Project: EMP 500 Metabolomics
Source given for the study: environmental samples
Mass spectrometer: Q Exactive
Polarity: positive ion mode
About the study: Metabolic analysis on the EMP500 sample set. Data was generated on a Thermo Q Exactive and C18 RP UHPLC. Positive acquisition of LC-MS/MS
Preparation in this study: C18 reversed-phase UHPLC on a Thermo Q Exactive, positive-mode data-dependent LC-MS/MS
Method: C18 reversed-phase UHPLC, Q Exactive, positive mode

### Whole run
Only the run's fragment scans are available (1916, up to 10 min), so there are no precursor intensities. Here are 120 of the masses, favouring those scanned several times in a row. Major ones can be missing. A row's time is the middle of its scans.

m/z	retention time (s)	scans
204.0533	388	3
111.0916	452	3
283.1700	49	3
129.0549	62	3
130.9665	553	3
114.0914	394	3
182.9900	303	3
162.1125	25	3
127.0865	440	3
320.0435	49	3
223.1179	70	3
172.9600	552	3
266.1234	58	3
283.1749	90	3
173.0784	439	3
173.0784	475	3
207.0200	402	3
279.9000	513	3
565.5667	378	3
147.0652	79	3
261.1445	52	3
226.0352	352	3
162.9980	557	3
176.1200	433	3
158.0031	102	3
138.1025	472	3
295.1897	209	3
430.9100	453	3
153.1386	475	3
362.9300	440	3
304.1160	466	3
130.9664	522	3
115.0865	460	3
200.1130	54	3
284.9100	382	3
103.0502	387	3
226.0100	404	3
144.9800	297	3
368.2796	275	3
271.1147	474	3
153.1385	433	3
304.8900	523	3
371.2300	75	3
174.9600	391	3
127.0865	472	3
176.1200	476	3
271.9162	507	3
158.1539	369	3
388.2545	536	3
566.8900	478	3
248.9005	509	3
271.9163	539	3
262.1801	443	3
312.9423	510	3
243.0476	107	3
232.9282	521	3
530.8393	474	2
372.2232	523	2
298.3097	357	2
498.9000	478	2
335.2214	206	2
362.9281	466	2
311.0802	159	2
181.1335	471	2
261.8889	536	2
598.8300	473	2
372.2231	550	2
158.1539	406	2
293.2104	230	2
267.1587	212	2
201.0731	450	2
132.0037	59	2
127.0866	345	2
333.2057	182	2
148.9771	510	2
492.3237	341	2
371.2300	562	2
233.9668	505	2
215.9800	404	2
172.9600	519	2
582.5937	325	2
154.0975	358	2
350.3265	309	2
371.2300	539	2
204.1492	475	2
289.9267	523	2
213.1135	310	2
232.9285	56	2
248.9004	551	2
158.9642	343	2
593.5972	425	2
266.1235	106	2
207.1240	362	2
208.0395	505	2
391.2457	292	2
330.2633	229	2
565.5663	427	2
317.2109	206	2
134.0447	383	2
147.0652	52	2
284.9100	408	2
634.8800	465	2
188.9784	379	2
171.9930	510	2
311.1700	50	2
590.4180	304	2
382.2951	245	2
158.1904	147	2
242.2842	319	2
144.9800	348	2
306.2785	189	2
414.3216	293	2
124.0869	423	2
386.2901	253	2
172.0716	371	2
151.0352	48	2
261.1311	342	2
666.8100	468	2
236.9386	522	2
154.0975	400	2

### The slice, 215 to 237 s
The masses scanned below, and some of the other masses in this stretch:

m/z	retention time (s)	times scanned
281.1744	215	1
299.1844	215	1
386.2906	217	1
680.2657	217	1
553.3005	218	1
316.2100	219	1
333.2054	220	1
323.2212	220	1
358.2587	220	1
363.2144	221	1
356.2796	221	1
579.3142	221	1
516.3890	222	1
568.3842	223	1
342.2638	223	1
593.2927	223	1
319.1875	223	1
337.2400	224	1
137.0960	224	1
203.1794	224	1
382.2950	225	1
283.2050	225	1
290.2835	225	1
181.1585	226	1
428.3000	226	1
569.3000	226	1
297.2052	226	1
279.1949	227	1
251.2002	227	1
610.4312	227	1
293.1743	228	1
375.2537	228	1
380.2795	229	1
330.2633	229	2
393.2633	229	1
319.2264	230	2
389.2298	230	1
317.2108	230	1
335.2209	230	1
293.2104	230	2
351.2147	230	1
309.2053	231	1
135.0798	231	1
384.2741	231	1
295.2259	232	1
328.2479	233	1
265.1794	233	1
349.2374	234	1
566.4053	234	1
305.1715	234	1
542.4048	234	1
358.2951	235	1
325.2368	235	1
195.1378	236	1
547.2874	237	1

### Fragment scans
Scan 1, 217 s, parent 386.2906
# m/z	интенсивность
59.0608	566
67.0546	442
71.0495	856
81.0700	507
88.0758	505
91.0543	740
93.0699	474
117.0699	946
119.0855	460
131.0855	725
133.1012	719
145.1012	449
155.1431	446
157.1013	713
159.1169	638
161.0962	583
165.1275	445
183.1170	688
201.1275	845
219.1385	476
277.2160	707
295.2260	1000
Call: Ion formula C21H40NO5+; adduct and structure open. A better scan would help confirm this.
Peaks: 67.0546 C5H7+; 71.0495 C4H7O+; 81.0700 C6H9+; 88.0758 C4H10NO+; 91.0543 C7H7+; 93.0699 C7H9+; 117.0699 C9H9+; 119.0855 C9H11+; 131.0855 C10H11+; 133.1012 C10H13+; 145.1012 C11H13+; 155.1431 C10H19O+; 157.1013 C12H13+; 159.1169 C12H15+; 161.0962 C11H13O+; 165.1275 C11H17O+; 183.1170 C14H15+; 201.1275 C14H17O+; 277.2160 C18H29O2+; 295.2260 C18H31O3+ (C3H9NO2 lost)

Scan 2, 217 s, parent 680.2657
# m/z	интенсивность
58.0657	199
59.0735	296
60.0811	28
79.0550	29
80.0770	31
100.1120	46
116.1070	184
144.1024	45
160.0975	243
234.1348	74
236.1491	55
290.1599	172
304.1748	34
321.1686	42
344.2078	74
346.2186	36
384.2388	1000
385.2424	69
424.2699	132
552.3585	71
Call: Low-mass fragments fit 160.0975 C7H14NO3+, 116.1070 C6H14NO+, 58.0657 C3H8N+. Tentative formulas, best first: C31H42N3O14+ 0.12.

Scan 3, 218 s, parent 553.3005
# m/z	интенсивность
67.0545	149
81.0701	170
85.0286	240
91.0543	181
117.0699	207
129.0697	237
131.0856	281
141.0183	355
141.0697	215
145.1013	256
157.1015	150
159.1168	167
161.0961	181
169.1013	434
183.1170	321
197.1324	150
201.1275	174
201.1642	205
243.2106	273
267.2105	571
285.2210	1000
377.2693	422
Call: Ion formula C29H45O10+; adduct and structure open.
Peaks: 67.0545 C5H7+; 81.0701 C6H9+; 85.0286 C4H5O2+; 91.0543 C7H7+; 117.0699 C9H9+; 129.0697 C10H9+; 131.0856 C10H11+; 141.0183 C6H5O4+; 141.0697 C11H9+; 145.1013 C11H13+; 157.1015 C12H13+; 159.1168 C12H15+; 161.0961 C11H13O+; 169.1013 C13H13+; 183.1170 C14H15+; 197.1324 C15H17+; 201.1275 C14H17O+; 201.1642 C15H21+; 243.2106 C18H27+; 267.2105 C20H27+; 285.2210 C20H29O+; 377.2693 C23H37O4+

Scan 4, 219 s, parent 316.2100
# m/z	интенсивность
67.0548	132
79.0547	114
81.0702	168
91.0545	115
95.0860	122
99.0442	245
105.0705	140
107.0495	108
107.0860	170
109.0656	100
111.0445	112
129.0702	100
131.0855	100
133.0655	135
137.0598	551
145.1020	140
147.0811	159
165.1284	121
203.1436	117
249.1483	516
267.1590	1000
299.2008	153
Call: Tentative composition C16H30NO5+. A better scan would help confirm this.
Peaks: 67.0548 C5H7+; 79.0547 C6H7+; 81.0702 C6H9+; 91.0545 C7H7+; 95.0860 C7H11+; 99.0442 C5H7O2+; 105.0705 C8H9+; 107.0495 C7H7O+; 107.0860 C8H11+; 109.0656 C7H9O+; 111.0445 C6H7O2+; 129.0702 C10H9+; 131.0855 C10H11+; 133.0655 C9H9O+; 137.0598 C8H9O2+; 145.1020 C11H13+; 147.0811 C10H11O+; 165.1284 C11H17O+; 203.1436 C14H19O+; 249.1483 C15H21O3+; 267.1590 C15H23O4+

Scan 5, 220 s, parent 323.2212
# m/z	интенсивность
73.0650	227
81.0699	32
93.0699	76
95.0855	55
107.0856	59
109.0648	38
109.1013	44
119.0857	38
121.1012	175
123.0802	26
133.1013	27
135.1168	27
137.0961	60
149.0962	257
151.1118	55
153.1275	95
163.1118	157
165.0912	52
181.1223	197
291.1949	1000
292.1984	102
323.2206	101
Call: A weak lead: FA 18:4;O2 methyl ester, C19H30O4, [M+H]+.
Peaks: 73.0650 C4H9O+; 93.0699 C7H9+; 95.0855 C7H11+; 107.0856 C8H11+; 109.1013 C8H13+; 121.1012 C9H13+; 137.0961 C9H13O+; 149.0962 C10H13O+; 151.1118 C10H15O+; 153.1275 C10H17O+; 163.1118 C11H15O+; 165.0912 C10H13O2+; 181.1223 C11H17O2+; 291.1949 C18H27O3+ (CH4O lost); 323.2206 C19H31O4+ (precursor)

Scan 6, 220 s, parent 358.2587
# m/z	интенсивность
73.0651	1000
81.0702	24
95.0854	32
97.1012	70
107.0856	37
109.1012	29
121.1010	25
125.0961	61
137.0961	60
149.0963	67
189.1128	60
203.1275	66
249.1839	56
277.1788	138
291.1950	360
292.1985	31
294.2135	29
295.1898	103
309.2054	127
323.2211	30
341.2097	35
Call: Tentative composition C19H36NO5+.
Peaks: 73.0651 C4H9O+; 97.1012 C7H13+; 125.0961 C8H13O+; 137.0961 C9H13O+; 149.0963 C10H13O+; 189.1128 C9H17O4+; 203.1275 C10H19O4+; 249.1839 C16H25O2+; 277.1788 C17H25O3+; 291.1950 C18H27O3+; 295.1898 C17H27O4+; 309.2054 C18H29O4+

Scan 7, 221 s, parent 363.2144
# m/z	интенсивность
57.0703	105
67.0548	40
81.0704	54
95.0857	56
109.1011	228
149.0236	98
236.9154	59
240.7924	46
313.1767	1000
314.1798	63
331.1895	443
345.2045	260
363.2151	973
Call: C19H32NaO5+; most likely C19H32O5 as [M+Na]+. No structure assigned.
Peaks: 57.0703 C4H9+; 67.0548 C5H7+; 81.0704 C6H9+; 95.0857 C7H11+; 109.1011 C8H13+; 149.0236 C8H5O3+; 331.1895 C18H28NaO4+ (CH4O lost); 345.2045 C19H30NaO4+ (H2O lost); 363.2151 C19H32NaO5+ (precursor)

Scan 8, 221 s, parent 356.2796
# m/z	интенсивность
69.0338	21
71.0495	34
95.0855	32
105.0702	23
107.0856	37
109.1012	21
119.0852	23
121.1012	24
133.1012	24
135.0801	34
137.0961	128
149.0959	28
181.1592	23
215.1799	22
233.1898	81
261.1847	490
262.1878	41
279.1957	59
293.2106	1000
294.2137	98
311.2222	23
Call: C20H38NO4+; most likely C20H34O4 as [M+NH4]+. No structure assigned.
Peaks: 137.0961 C9H13O+; 261.1847 C17H25O2+; 279.1957 C17H27O3+; 293.2106 C18H29O3+

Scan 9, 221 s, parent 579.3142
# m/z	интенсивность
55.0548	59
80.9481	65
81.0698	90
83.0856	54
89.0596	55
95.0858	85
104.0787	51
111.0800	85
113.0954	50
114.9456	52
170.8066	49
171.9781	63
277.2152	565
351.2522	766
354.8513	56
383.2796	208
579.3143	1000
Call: Tentative composition C29H48NaO10+. Another ion of the same compound would help confirm this.
Peaks: 55.0548 C4H7+; 81.0698 C6H9+; 83.0856 C6H11+; 89.0596 C4H9O2+; 95.0858 C7H11+; 111.0800 C7H11O+; 113.0954 C7H13O+; 383.2796 C22H39O5+; 579.3143 C29H48NaO10+ (precursor)

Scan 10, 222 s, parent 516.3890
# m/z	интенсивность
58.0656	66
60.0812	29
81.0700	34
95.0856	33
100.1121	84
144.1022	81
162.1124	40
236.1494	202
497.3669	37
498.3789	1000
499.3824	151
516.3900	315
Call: Tentative composition C28H54NO7+. Possibly formed in the source.
Peaks: 58.0656 C3H8N+; 100.1121 C6H14N+; 144.1022 C7H14NO2+; 236.1494 C10H22NO5+; 498.3789 C28H52NO6+ (H2O lost); 516.3900 C28H54NO7+ (precursor)

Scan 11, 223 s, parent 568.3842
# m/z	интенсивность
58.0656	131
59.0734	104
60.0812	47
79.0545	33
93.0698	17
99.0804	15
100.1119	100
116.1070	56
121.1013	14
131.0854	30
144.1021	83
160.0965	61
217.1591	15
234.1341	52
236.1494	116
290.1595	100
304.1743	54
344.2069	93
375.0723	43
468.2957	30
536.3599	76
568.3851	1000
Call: Best formula C31H53NO8 as [M+H]+; not identified further.
Peaks: 58.0656 C3H8N+; 60.0812 C3H10N+; 79.0545 C6H7+; 93.0698 C7H9+; 99.0804 C6H11O+; 100.1119 C6H14N+; 116.1070 C6H14NO+; 121.1013 C9H13+; 131.0854 C10H11+; 144.1021 C7H14NO2+; 160.0965 C7H14NO3+; 217.1591 C15H21O+; 234.1341 C10H20NO5+; 236.1494 C10H22NO5+; 290.1595 C13H24NO6+; 304.1743 C14H26NO6+; 344.2069 C17H30NO6+; 468.2957 C25H42NO7+; 536.3599 C30H50NO7+ (CH4O lost); 568.3851 C31H54NO8+ (precursor)

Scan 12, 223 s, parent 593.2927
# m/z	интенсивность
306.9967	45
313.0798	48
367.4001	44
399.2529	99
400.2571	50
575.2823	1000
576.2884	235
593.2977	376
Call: C29H46NaO11+; most likely C29H46O11 as [M+Na]+. No structure assigned. Another ion of the same compound would help confirm this.
Peaks: 575.2823 C29H44NaO10+ (H2O lost); 593.2977 C29H46NaO11+ (precursor)

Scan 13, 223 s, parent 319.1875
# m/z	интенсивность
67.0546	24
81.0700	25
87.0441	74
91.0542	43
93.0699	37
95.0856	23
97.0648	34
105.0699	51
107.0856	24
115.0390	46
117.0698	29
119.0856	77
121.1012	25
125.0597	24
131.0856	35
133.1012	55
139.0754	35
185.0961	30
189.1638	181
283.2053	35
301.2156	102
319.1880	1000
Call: Tentative composition C17H28NaO4+. Another ion of the same compound would help confirm this.
Peaks: 67.0546 C5H7+; 81.0700 C6H9+; 87.0441 C4H7O2+; 91.0542 C7H7+; 93.0699 C7H9+; 95.0856 C7H11+; 97.0648 C6H9O+; 105.0699 C8H9+; 107.0856 C8H11+; 115.0390 C5H7O3+; 117.0698 C9H9+; 119.0856 C9H11+; 121.1012 C9H13+; 125.0597 C7H9O2+; 131.0856 C10H11+; 133.1012 C10H13+; 139.0754 C8H11O2+; 189.1638 C14H21+; 319.1880 C17H28NaO4+ (precursor)

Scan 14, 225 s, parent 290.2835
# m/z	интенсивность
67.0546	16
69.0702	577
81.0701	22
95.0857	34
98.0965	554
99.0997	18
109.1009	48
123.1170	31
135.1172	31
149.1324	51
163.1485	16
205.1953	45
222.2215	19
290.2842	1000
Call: Ion formula C20H36N+; adduct and structure open.
Peaks: 69.0702 C5H9+; 95.0857 C7H11+; 98.0965 C6H12N+; 109.1009 C8H13+; 123.1170 C9H15+; 135.1172 C10H15+; 149.1324 C11H17+; 205.1953 C15H25+ (C5H11N lost); 290.2842 C20H36N+ (precursor)

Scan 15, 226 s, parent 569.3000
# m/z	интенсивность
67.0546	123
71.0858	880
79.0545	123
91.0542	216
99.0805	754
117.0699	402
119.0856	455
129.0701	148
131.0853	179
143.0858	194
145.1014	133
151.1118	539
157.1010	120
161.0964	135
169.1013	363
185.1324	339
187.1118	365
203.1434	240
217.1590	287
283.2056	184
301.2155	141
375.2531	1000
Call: Low-mass fragments fit 169.1013 C13H13+, 157.1010 C12H13+, 151.1118 C10H15O+, 145.1014 C11H13+, 143.0858 C11H11+, 131.0853 C10H11+, 129.0701 C10H9+, 119.0856 C9H11+, 117.0699 C9H9+, 99.0805 C6H11O+, 91.0542 C7H7+, 79.0545 C6H7+, 71.0858 C5H11+, 67.0546 C5H7+. Often a marker: 91.0542 (benzyl or tropylium); isomers are possible.

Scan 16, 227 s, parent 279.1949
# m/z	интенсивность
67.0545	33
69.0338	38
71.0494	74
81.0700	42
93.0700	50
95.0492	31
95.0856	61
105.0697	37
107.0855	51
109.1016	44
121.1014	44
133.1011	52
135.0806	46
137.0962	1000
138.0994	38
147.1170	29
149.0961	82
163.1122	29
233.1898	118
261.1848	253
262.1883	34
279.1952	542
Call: Ion formula C17H27O3+; adduct and structure open.
Peaks: 71.0494 C4H7O+; 81.0700 C6H9+; 93.0700 C7H9+; 95.0856 C7H11+; 107.0855 C8H11+; 109.1016 C8H13+; 121.1014 C9H13+; 133.1011 C10H13+; 135.0806 C9H11O+; 137.0962 C9H13O+; 149.0961 C10H13O+; 233.1898 C16H25O+ (CH2O2 lost); 261.1848 C17H25O2+ (H2O lost); 279.1952 C17H27O3+ (precursor)

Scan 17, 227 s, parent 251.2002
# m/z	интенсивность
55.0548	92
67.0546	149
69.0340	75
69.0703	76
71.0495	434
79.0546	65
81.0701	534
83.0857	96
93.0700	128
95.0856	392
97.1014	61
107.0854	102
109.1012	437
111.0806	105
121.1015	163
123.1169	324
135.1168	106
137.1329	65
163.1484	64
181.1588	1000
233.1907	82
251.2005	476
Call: Ion formula C16H27O2+; adduct and structure open.
Peaks: 55.0548 C4H7+; 67.0546 C5H7+; 69.0340 C4H5O+; 69.0703 C5H9+; 71.0495 C4H7O+; 79.0546 C6H7+; 81.0701 C6H9+; 83.0857 C6H11+; 93.0700 C7H9+; 95.0856 C7H11+; 97.1014 C7H13+; 107.0854 C8H11+; 109.1012 C8H13+; 111.0806 C7H11O+; 121.1015 C9H13+; 123.1169 C9H15+; 135.1168 C10H15+; 137.1329 C10H17+; 163.1484 C12H19+ (C4H8O2 lost); 181.1588 C12H21O+ (C4H6O lost); 233.1907 C16H25O+ (H2O lost); 251.2005 C16H27O2+ (precursor)

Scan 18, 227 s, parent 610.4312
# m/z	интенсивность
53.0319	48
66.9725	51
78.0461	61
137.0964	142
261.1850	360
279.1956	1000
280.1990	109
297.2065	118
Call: Tentative composition C34H60NO8+. Another ion of the same compound would help confirm this.
Peaks: 137.0964 C9H13O+; 261.1850 C17H25O2+; 279.1956 C17H27O3+; 297.2065 C17H29O4+

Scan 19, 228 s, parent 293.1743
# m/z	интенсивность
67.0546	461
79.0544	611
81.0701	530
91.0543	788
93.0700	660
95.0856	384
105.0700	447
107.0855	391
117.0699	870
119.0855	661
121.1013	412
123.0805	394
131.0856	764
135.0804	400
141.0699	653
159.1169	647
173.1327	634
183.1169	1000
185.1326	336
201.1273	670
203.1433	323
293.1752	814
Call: Ion formula C17H25O4+; adduct and structure open.
Peaks: 67.0546 C5H7+; 79.0544 C6H7+; 81.0701 C6H9+; 91.0543 C7H7+; 93.0700 C7H9+; 95.0856 C7H11+; 105.0700 C8H9+; 107.0855 C8H11+; 117.0699 C9H9+; 119.0855 C9H11+; 121.1013 C9H13+; 123.0805 C8H11O+; 131.0856 C10H11+; 135.0804 C9H11O+; 141.0699 C11H9+; 159.1169 C12H15+; 173.1327 C13H17+; 183.1169 C14H15+; 185.1326 C14H17+; 201.1273 C14H17O+ (C3H8O3 lost); 203.1433 C14H19O+ (C3H6O3 lost); 293.1752 C17H25O4+ (precursor)

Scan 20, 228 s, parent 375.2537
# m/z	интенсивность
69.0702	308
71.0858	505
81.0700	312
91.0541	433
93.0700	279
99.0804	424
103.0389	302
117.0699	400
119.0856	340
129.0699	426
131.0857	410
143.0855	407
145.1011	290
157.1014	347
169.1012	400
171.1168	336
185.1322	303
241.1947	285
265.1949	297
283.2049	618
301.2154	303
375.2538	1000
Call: Ion formula C23H35O4+; adduct and structure open.
Peaks: 69.0702 C5H9+; 71.0858 C5H11+; 81.0700 C6H9+; 91.0541 C7H7+; 93.0700 C7H9+; 99.0804 C6H11O+; 103.0389 C4H7O3+; 117.0699 C9H9+; 119.0856 C9H11+; 129.0699 C10H9+; 131.0857 C10H11+; 143.0855 C11H11+; 145.1011 C11H13+; 157.1014 C12H13+; 169.1012 C13H13+; 171.1168 C13H15+; 185.1322 C14H17+; 241.1947 C18H25+; 265.1949 C20H25+; 283.2049 C20H27O+ (C3H8O3 lost); 301.2154 C20H29O2+ (C3H6O2 lost); 375.2538 C23H35O4+ (precursor)

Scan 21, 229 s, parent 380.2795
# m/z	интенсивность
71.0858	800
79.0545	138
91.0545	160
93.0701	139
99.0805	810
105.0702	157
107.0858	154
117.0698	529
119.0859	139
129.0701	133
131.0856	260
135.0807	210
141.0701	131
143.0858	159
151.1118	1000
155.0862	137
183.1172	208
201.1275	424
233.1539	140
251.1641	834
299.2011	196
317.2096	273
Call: Ion formula C22H38NO4+; adduct and structure open.
Peaks: 71.0858 C5H11+; 79.0545 C6H7+; 91.0545 C7H7+; 93.0701 C7H9+; 99.0805 C6H11O+; 105.0702 C8H9+; 107.0858 C8H11+; 117.0698 C9H9+; 119.0859 C9H11+; 129.0701 C10H9+; 131.0856 C10H11+; 135.0807 C9H11O+; 141.0701 C11H9+; 143.0858 C11H11+; 151.1118 C10H15O+; 155.0862 C12H11+; 183.1172 C14H15+; 201.1275 C14H17O+; 233.1539 C15H21O2+; 251.1641 C15H23O3+; 299.2011 C20H27O2+

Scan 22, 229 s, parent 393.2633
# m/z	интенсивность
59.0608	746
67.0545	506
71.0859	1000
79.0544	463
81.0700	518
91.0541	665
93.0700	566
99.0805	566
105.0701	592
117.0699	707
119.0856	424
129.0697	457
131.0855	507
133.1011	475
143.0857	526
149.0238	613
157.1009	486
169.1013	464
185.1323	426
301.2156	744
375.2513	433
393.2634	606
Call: Ion formula C23H37O5+; adduct and structure open.
Peaks: 67.0545 C5H7+; 71.0859 C5H11+; 79.0544 C6H7+; 81.0700 C6H9+; 91.0541 C7H7+; 93.0700 C7H9+; 99.0805 C6H11O+; 105.0701 C8H9+; 117.0699 C9H9+; 119.0856 C9H11+; 129.0697 C10H9+; 131.0855 C10H11+; 133.1011 C10H13+; 143.0857 C11H11+; 149.0238 C8H5O3+; 157.1009 C12H13+; 169.1013 C13H13+; 185.1323 C14H17+; 301.2156 C20H29O2+ (C3H8O3 lost); 393.2634 C23H37O5+ (precursor)

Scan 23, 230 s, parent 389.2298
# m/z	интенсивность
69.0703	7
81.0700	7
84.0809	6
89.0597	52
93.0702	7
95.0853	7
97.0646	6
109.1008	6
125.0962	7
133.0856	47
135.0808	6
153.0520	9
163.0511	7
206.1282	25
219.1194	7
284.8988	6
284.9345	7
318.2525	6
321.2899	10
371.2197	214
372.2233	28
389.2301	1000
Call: C21H34NaO5+; most likely C21H34O5 as [M+Na]+. No structure assigned.
Possible structures for C21H34O5 [M+Na]+ (probability): Arbaprostil, CCCCCC(C)(O)C=CC1C(O)CC(=O)C1CC=CCCCC(=O)O (0.43); BCA 1, CC(CO)CCCC(C)C1=CCC(C)(O)C1CC1=C(O)C(O)CCC1=O (0.08); something else (0.49)
Peaks: 153.0520 C6H10NaO3+; 371.2197 C21H32NaO4+ (H2O lost); 389.2301 C21H34NaO5+ (precursor)

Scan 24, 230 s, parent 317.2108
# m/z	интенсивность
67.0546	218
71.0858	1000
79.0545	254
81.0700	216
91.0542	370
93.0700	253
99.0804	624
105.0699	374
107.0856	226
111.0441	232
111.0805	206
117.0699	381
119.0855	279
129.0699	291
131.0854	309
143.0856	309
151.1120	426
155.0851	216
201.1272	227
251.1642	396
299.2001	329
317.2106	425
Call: Ion formula C20H29O3+; adduct and structure open.
Peaks: 67.0546 C5H7+; 71.0858 C5H11+; 79.0545 C6H7+; 81.0700 C6H9+; 91.0542 C7H7+; 93.0700 C7H9+; 99.0804 C6H11O+; 105.0699 C8H9+; 107.0856 C8H11+; 111.0441 C6H7O2+; 111.0805 C7H11O+; 117.0699 C9H9+; 119.0855 C9H11+; 129.0699 C10H9+; 131.0854 C10H11+; 143.0856 C11H11+; 151.1120 C10H15O+; 155.0851 C12H11+; 201.1272 C14H17O+; 251.1642 C15H23O3+ (C5H6 lost); 299.2001 C20H27O2+ (H2O lost); 317.2106 C20H29O3+ (precursor)

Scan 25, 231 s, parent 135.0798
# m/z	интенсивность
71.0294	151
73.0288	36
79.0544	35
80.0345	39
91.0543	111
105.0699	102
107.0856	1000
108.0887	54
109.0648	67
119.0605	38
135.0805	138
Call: C9H11O+; most likely C9H10O as [M+H]+. No structure assigned.
Possible structures for C9H10O [M+H]+ (probability): 2,4-Dimethylbenzaldehyde, Cc1ccc(C=O)c(C)c1 (0.16); 3,4-Dimethylbenzaldehyde, Cc1ccc(C=O)cc1C (0.09); 3,5-Dimethylbenzaldehyde, Cc1cc(C)cc(C=O)c1 (0.05); 2,3-Dimethylbenzaldehyde, Cc1cccc(C=O)c1C (0.04); something else (0.66)
Peaks: 91.0543 C7H7+ (C2H4O lost); 105.0699 C8H9+ (CH2O lost); 107.0856 C8H11+ (CO lost); 109.0648 C7H9O+ (C2H2 lost); 135.0805 C9H11O+ (precursor)

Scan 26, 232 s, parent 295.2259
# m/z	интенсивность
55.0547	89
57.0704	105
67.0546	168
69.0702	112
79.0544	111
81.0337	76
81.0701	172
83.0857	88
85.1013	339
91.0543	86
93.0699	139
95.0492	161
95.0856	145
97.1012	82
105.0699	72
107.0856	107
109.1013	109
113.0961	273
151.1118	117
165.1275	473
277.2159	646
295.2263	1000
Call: Ion formula C18H31O3+; adduct and structure open.
Peaks: 55.0547 C4H7+; 57.0704 C4H9+; 67.0546 C5H7+; 69.0702 C5H9+; 79.0544 C6H7+; 81.0337 C5H5O+; 81.0701 C6H9+; 83.0857 C6H11+; 85.1013 C6H13+; 91.0543 C7H7+; 93.0699 C7H9+; 95.0492 C6H7O+; 95.0856 C7H11+; 97.1012 C7H13+; 105.0699 C8H9+; 107.0856 C8H11+; 109.1013 C8H13+; 113.0961 C7H13O+; 151.1118 C10H15O+; 165.1275 C11H17O+; 277.2159 C18H29O2+ (H2O lost); 295.2263 C18H31O3+ (precursor)

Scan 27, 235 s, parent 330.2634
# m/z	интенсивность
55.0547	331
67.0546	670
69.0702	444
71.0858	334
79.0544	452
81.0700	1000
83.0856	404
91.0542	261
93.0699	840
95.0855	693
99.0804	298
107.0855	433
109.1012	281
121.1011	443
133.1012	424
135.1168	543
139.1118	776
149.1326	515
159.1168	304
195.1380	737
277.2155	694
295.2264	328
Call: C18H36NO4+; most likely C18H32O4 as [M+NH4]+. No structure assigned.
Peaks: 55.0547 C4H7+; 67.0546 C5H7+; 69.0702 C5H9+; 71.0858 C5H11+; 79.0544 C6H7+; 81.0700 C6H9+; 83.0856 C6H11+; 91.0542 C7H7+; 93.0699 C7H9+; 95.0855 C7H11+; 99.0804 C6H11O+; 107.0855 C8H11+; 109.1012 C8H13+; 121.1011 C9H13+; 133.1012 C10H13+; 135.1168 C10H15+; 139.1118 C9H15O+; 149.1326 C11H17+; 159.1168 C12H15+; 277.2155 C18H29O2+ (2 H2O + NH3 lost); 295.2264 C18H31O3+ (H2O + NH3 lost)

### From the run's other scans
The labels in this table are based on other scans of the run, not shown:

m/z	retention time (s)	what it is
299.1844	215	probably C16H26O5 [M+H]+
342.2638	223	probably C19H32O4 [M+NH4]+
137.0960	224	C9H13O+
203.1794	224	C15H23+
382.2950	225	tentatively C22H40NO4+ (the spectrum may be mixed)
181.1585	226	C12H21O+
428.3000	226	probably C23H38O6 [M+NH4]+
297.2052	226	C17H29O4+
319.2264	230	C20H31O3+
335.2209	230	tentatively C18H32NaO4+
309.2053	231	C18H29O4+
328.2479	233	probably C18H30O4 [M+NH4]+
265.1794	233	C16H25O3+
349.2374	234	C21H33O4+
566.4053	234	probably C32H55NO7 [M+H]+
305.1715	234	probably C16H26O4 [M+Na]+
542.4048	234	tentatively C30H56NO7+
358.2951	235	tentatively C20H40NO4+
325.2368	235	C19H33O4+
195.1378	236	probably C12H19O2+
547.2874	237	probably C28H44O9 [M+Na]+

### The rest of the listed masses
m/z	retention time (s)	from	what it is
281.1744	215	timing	probably [M+H-H2O]+ of the molecule that gives 299.1844 (C16H26O5)
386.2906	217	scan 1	probably C21H40NO5+
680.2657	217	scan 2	not assigned
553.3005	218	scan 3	C29H45O10+
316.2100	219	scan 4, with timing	probably [M+NH4]+ of the molecule that gives 299.1844 (C16H26O5)
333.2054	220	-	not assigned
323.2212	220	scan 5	tentatively FA 18:4;O2 methyl ester, C19H30O4 [M+H]+
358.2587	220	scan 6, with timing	probably [M+NH4]+ of the molecule that gives 363.2144 (C19H32O5)
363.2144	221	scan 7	probably C19H32O5 [M+Na]+
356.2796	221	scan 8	probably C20H34O4 [M+NH4]+
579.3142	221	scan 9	tentatively C29H48NaO10+
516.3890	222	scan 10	tentatively C28H54NO7+
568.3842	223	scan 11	probably C31H53NO8 [M+H]+
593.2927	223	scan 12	probably C29H46O11 [M+Na]+
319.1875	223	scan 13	tentatively C17H28NaO4+
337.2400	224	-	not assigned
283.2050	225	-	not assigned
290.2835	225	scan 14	C20H36N+
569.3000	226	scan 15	not assigned
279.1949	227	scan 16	C17H27O3+
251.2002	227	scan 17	C16H27O2+
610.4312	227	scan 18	tentatively C34H60NO8+
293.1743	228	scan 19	C17H25O4+
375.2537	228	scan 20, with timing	probably [M+H-2H2O]+ of the molecule that gives 428.3000 (C23H38O6)
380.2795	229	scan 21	C22H38NO4+
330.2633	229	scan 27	probably C18H32O4 [M+NH4]+
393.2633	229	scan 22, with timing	probably [M+H-H2O]+ of the molecule that gives 428.3000 (C23H38O6)
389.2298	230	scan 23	probably C21H34O5 [M+Na]+
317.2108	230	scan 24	C20H29O3+
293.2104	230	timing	probably [M+H-H2O]+ of the molecule that gives 328.2479 (C18H30O4)
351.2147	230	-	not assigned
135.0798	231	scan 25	probably C9H10O [M+H]+
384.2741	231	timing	probably [M+NH4]+ of the molecule that gives 389.2298 (C21H34O5)
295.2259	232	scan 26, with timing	probably [M+H-H2O]+ of the molecule that gives 330.2633 (C18H32O4)

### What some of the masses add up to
- At 215 s, 3 masses probably come from one molecule, C16H26O5: 299.1844 [M+H]+, 316.2100 [M+NH4]+ and 281.1744 [M+H-H2O]+.
- At 221 s, 2 masses probably come from one molecule, C19H32O5: 363.2144 [M+Na]+ and 358.2587 [M+NH4]+.
- At 226 s, 3 masses probably come from one molecule, C23H38O6: 428.3000 [M+NH4]+, 393.2633 [M+H-H2O]+ and 375.2537 [M+H-2H2O]+.
- At 229 s, 2 masses probably come from one molecule, C18H32O4: 330.2633 [M+NH4]+ and 295.2259 [M+H-H2O]+.
- At 230 s, 2 masses probably come from one molecule, C21H34O5: 389.2298 [M+Na]+ and 384.2741 [M+NH4]+.
- At 233 s, 2 masses probably come from one molecule, C18H30O4: 328.2479 [M+NH4]+ and 293.2104 [M+H-H2O]+.